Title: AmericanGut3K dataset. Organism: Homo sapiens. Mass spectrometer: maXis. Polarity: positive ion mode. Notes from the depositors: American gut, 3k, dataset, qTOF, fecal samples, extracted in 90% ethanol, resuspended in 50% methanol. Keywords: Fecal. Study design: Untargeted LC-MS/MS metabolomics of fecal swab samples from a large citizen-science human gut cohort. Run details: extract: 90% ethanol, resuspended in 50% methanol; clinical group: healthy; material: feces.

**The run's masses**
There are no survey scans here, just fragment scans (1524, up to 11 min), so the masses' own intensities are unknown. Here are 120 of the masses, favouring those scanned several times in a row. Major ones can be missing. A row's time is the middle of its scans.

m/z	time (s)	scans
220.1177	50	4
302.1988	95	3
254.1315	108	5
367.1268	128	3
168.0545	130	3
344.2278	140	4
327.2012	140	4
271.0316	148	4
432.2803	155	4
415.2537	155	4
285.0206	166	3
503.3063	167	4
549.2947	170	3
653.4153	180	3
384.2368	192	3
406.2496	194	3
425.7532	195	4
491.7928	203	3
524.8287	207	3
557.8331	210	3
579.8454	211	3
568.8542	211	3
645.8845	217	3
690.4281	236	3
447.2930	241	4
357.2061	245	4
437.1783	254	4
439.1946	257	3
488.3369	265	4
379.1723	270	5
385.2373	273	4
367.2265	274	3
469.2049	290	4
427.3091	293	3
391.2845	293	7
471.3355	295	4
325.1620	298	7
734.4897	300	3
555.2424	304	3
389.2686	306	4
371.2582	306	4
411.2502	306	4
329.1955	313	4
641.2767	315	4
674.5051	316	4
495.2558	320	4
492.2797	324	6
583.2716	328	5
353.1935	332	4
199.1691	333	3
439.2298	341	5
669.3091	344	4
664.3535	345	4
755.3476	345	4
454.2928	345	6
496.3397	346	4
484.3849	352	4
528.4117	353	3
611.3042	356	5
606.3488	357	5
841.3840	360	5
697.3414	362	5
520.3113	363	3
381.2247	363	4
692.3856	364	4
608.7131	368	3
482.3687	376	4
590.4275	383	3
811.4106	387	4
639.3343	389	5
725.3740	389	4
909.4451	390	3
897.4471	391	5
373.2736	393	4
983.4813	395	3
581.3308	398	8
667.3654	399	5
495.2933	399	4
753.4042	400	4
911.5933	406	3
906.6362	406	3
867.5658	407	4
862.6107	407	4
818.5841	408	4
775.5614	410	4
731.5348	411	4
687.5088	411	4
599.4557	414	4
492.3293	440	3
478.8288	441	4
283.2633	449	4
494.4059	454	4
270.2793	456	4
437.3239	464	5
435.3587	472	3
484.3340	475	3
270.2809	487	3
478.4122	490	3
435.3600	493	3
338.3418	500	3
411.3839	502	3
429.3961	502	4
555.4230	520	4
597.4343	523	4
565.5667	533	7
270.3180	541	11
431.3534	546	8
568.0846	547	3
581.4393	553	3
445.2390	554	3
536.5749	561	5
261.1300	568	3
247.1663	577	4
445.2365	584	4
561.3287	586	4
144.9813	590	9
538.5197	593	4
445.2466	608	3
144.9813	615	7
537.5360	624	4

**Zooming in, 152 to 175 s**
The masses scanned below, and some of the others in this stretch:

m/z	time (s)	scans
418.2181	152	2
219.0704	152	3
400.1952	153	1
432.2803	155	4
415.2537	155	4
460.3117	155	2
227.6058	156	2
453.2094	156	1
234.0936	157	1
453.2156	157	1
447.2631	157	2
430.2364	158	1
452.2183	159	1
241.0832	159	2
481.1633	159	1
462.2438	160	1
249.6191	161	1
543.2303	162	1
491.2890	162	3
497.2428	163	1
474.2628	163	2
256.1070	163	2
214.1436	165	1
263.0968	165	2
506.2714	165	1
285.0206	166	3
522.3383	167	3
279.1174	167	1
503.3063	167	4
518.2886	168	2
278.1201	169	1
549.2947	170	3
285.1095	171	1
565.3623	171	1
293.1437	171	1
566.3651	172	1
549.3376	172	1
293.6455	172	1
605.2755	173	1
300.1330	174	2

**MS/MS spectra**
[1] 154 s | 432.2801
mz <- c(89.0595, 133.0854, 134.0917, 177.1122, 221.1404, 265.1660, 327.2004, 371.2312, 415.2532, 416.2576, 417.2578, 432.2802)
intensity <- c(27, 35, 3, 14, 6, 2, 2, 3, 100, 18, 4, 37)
Likely Nonaethylene glycol, OCCOCCOCCOCCOCCOCCOCCOCCOCCO (C18H38O10, [M+NH4]+). Class: Organooxygen compounds.
Peaks:
432.2802: C18H42NO10+ precursor
415.2532: C18H39O10+ (NH3 lost)
177.1122: C8H17O4+
133.0854: C6H13O3+
89.0595: C4H9O2+
Ranked candidates for C18H38O10 [M+NH4]+:
Nonaethylene glycol, OCCOCCOCCOCCOCCOCCOCCOCCOCCO 0.87
something else 0.13

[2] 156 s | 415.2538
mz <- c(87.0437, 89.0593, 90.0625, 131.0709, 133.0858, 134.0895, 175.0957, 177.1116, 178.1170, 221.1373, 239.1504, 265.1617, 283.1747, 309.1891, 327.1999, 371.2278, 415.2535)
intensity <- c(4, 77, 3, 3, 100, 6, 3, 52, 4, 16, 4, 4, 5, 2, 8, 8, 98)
Comes out with scan 1, and together they fit one molecule, C18H38O10, as [M+NH4]+ there and [M+H]+ here. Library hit: Nonaethylene glycol; C18H38O10; [M+H]+; OCCOCCOCCOCCOCCOCCOCCOCCOCCO. Stereochemistry is not determined.
Peaks:
415.2535: C18H39O10+ precursor
371.2278: C16H35O9+ (C2H4O lost)
327.1999: C14H31O8+ (C4H8O2 lost)
309.1891: C14H29O7+
283.1747: C12H27O7+
221.1373: C10H21O5+
177.1116: C8H17O4+
175.0957: C8H15O4+
133.0858: C6H13O3+
131.0709: C6H11O3+
89.0593: C4H9O2+
87.0437: C4H7O2+

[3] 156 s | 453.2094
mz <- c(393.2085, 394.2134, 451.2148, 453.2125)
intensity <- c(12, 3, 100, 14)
Elutes with scan 1, and the two masses fit one molecule, C18H38O10, as [M+NH4]+ there and [M+K]+ here. So this ion is probably C18H38KO10+.

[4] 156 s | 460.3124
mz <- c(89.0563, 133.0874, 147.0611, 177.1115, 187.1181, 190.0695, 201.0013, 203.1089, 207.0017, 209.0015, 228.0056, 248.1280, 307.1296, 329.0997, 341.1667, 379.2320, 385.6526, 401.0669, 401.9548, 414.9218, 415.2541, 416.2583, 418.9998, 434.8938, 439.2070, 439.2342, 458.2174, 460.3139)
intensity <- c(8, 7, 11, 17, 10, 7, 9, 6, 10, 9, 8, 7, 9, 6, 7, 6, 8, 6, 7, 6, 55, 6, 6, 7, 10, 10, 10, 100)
Best ion formula, uncertain: C20H46NO10+. A better scan would help confirm this.

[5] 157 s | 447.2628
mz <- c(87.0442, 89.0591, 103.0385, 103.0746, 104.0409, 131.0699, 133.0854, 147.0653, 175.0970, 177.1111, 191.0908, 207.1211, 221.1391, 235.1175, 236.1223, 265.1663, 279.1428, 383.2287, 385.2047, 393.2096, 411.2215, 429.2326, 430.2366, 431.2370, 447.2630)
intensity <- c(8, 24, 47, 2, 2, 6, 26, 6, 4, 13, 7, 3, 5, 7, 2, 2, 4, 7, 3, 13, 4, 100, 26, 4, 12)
By mass alone: 103.0385 C4H7O3+, 89.0591 C4H9O2+, 87.0442 C4H7O2+. No confident formula. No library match.

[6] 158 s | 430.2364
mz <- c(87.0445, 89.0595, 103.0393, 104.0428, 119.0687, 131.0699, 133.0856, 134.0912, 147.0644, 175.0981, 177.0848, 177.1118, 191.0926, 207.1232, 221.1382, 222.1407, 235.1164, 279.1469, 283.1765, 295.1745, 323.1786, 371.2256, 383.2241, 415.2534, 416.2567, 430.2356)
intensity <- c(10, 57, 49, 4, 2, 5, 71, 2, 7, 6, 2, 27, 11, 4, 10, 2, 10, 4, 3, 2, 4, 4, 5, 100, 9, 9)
By mass alone: 103.0393 C4H7O3+, 89.0595 C4H9O2+, 87.0445 C4H7O2+. No confident formula. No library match.

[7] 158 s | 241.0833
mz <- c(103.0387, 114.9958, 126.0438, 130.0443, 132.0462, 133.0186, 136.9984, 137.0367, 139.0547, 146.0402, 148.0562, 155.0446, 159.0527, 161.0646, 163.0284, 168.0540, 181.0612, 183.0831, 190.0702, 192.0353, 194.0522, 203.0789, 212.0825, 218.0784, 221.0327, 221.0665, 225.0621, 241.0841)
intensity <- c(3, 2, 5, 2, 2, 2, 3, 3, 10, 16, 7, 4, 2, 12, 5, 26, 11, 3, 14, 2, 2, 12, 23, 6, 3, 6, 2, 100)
Losses from the precursor: C2H4O2 to 181.0612. By mass alone: 155.0446 C6H7N2O3+, 103.0387 C4H7O3+. No confident formula. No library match.

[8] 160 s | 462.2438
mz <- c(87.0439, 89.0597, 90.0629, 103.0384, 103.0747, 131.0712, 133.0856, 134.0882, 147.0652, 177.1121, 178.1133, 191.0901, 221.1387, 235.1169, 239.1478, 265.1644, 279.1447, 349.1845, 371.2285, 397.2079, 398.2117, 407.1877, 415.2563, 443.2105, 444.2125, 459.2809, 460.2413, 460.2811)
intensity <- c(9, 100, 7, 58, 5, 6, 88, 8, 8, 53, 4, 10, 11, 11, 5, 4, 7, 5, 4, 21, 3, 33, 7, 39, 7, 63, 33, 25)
By mass alone: 103.0384 C4H7O3+, 89.0597 C4H9O2+, 87.0439 C4H7O2+. No confident formula. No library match.

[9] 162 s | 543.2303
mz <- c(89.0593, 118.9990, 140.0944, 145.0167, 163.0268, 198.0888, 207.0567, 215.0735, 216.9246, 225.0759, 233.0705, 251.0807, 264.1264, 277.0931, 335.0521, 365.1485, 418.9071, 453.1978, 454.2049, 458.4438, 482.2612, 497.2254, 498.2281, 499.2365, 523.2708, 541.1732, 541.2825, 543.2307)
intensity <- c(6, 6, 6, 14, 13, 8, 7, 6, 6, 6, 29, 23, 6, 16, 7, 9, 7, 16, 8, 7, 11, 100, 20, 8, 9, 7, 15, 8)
Losses from the precursor: CH2O2 to 497.2254. By mass alone: 89.0593 C4H9O2+. No confident formula. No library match.

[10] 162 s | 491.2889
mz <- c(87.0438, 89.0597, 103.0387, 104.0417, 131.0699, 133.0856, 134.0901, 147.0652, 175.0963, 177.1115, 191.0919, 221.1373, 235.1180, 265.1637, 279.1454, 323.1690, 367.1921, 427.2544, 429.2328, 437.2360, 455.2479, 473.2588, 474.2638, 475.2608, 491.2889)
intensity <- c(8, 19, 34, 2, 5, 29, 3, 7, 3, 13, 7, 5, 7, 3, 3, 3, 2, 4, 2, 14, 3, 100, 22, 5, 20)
Best ion formula, uncertain: C28H44O5P+. This spectrum alone may not be enough to confirm it.

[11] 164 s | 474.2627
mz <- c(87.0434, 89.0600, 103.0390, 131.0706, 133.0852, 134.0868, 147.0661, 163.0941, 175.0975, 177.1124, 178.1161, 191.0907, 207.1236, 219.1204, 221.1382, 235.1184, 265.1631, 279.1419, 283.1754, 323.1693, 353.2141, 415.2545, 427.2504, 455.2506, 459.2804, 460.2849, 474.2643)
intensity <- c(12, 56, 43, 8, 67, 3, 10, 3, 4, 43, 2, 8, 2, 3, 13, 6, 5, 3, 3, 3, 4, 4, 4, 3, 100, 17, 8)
By mass alone: 131.0706 C6H11O3+, 103.0390 C4H7O3+, 89.0600 C4H9O2+, 87.0434 C4H7O2+. No confident formula. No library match.

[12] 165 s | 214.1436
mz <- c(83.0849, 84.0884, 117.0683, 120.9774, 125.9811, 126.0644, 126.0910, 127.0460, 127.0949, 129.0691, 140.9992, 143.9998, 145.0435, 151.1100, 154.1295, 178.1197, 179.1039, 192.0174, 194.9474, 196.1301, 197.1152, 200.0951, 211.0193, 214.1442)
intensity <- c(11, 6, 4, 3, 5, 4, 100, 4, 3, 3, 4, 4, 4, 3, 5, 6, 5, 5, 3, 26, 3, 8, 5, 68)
The ion is C11H20NO3+. A better scan would help confirm this.
Peaks:
214.1442: C11H20NO3+ precursor
126.0910: C7H12NO+ (C4H8O2 lost)
83.0849: C6H11+

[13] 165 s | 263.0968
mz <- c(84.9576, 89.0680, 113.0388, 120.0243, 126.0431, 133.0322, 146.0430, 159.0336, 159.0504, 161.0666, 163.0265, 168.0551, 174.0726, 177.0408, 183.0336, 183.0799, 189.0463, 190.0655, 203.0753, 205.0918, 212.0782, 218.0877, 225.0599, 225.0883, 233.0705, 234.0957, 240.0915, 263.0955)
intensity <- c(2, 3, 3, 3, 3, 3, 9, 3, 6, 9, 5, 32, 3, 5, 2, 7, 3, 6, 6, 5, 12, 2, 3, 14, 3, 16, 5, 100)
Losses from the precursor: C2H4O2 to 203.0753. By mass alone: 113.0388 C9H5+. No confident formula. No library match.

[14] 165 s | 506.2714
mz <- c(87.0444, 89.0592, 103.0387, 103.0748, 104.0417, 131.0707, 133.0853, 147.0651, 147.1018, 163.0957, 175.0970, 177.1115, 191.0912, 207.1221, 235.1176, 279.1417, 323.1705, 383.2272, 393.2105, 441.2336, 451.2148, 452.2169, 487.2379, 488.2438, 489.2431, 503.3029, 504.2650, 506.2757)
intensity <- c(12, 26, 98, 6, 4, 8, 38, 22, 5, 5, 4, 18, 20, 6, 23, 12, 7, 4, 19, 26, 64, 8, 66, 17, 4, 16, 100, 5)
By mass alone: 147.1018 C7H15O3+, 131.0707 C6H11O3+, 103.0387 C4H7O3+, 89.0592 C4H9O2+, 87.0444 C4H7O2+. No confident formula. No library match.

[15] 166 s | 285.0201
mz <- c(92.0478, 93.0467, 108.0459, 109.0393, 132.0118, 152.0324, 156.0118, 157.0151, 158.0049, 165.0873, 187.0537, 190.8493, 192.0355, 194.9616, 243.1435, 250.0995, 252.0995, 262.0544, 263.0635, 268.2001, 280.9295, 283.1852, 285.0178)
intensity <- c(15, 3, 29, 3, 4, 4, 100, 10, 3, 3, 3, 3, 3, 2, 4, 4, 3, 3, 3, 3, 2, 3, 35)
Likely Sulfachloropyridazine, Nc1ccc(S(=O)(=O)Nc2ccc(Cl)nn2)cc1 (C10H9ClN4O2S, [M+H]+).
Peaks:
285.0178: C10H10ClN4O2S+ precursor
156.0118: C6H6NO2S+
Ranked candidates for C10H9ClN4O2S [M+H]+:
Sulfachloropyridazine, Nc1ccc(S(=O)(=O)Nc2ccc(Cl)nn2)cc1 0.88
Sulfaclozine, Nc1ccc(S(=O)(=O)Nc2cncc(Cl)n2)cc1 0.04
something else 0.08

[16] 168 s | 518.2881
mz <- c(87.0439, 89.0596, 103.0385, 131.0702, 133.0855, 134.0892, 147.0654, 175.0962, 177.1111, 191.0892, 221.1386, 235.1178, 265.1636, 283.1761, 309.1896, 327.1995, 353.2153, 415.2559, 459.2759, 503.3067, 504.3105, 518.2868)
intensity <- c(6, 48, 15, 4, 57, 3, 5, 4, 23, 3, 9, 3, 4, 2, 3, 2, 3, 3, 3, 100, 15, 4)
By mass alone: 103.0385 C4H7O3+, 89.0596 C4H9O2+, 87.0439 C4H7O2+. No confident formula. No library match.

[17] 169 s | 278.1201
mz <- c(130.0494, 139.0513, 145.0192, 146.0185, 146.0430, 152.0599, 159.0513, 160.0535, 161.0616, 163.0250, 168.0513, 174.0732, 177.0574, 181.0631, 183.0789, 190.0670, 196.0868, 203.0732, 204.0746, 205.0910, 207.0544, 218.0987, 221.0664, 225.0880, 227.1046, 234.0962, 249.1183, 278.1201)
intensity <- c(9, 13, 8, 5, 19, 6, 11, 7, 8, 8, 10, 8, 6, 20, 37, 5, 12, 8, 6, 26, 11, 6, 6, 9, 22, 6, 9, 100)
Losses from the precursor: C2H4O2 to 218.0987. No confident formula. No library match.

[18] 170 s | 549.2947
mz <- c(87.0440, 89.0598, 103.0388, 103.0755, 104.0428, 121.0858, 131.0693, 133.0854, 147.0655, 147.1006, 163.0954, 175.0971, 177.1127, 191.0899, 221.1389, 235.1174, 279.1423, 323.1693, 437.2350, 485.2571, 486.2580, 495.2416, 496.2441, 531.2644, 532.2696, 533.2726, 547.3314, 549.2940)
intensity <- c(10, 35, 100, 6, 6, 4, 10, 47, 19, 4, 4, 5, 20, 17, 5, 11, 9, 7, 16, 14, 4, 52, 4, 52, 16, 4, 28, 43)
By mass alone: 103.0755 C5H11O2+, 103.0388 C4H7O3+, 89.0598 C4H9O2+, 87.0440 C4H7O2+. No confident formula. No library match.

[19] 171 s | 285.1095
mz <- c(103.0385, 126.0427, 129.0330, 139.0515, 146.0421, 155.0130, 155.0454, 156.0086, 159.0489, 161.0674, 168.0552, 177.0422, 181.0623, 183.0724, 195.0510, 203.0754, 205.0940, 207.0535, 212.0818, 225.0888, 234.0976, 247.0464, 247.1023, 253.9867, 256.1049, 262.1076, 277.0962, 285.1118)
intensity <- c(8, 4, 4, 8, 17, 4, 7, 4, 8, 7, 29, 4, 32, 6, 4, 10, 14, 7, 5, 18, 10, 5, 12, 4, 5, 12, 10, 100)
Losses from the precursor: C2H4O2 to 225.0888, C6H10O4 to 139.0515. By mass alone: 103.0385 C4H7O3+. No confident formula. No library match.

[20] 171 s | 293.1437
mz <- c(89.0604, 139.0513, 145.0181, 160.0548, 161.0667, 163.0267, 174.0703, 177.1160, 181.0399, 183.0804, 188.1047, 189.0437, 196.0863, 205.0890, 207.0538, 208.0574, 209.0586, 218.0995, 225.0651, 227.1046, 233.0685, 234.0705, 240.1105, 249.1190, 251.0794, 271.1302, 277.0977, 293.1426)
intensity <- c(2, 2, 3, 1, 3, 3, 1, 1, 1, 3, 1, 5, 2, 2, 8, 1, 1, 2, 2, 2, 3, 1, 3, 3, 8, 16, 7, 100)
Likely calcium adduct ion: CaC15H25O3+.

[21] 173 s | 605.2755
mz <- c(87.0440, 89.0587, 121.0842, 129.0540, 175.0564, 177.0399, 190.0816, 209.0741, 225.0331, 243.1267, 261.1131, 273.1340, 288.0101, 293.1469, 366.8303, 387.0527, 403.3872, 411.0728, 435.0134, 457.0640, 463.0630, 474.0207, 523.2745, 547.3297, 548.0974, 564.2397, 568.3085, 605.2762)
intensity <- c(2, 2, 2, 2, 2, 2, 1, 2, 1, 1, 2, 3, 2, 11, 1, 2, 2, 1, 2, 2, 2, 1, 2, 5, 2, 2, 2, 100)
By mass alone: 89.0587 C4H9O2+, 87.0440 C4H7O2+. No confident formula. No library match.

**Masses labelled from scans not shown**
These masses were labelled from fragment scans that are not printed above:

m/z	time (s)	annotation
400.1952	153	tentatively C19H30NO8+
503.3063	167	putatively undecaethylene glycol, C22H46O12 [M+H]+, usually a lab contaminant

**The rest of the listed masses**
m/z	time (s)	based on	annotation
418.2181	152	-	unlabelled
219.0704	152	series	likely an ethoxylated polymer, one of a series 44.026 Da apart in neutral mass
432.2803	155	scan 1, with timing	probably [M+NH4]+ of the molecule that gives 415.2537 (putatively Nonaethylene glycol), usually a lab contaminant
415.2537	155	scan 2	putatively Nonaethylene glycol, C18H38O10 [M+H]+, usually a lab contaminant
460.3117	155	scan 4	tentatively C20H46NO10+
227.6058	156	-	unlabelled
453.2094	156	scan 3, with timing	probably [M+K]+ of the molecule that gives 415.2537 (putatively Nonaethylene glycol), usually a lab contaminant
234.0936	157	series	likely an ethoxylated polymer, one of a series 44.026 Da apart in neutral mass
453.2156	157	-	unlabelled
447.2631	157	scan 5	unlabelled
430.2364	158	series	likely an ethoxylated polymer, one of a series 44.026 Da apart in neutral mass
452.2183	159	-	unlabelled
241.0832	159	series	likely an ethoxylated polymer, one of a series 44.026 Da apart in neutral mass
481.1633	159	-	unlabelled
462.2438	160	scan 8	unlabelled
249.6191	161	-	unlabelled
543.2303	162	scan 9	unlabelled
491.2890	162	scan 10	tentatively C28H44O5P+
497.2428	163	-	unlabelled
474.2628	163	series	likely an ethoxylated polymer, one of a series 44.026 Da apart in neutral mass
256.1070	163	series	likely an ethoxylated polymer, one of a series 44.026 Da apart in neutral mass
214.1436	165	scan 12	probably C11H20NO3+
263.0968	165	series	likely an ethoxylated polymer, one of a series 44.026 Da apart in neutral mass
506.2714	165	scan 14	unlabelled
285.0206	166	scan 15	likely Sulfachloropyridazine, C10H9ClN4O2S [M+H]+, often an added standard
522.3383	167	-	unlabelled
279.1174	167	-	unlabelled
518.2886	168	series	likely an ethoxylated polymer, one of a series 44.026 Da apart in neutral mass
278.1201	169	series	likely an ethoxylated polymer, one of a series 44.026 Da apart in neutral mass
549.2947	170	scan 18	unlabelled
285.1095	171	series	likely an ethoxylated polymer, one of a series 44.026 Da apart in neutral mass
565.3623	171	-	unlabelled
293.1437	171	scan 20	probably a calcium adduct ion
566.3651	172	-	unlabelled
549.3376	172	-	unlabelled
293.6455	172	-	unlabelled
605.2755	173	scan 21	unlabelled
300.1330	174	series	likely an ethoxylated polymer, one of a series 44.026 Da apart in neutral mass

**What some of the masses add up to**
- At 155 s, 3 masses probably come from one molecule, putatively Nonaethylene glycol (C18H38O10), usually a lab contaminant: 415.2537 [M+H]+, 432.2803 [M+NH4]+ and 453.2094 [M+K]+.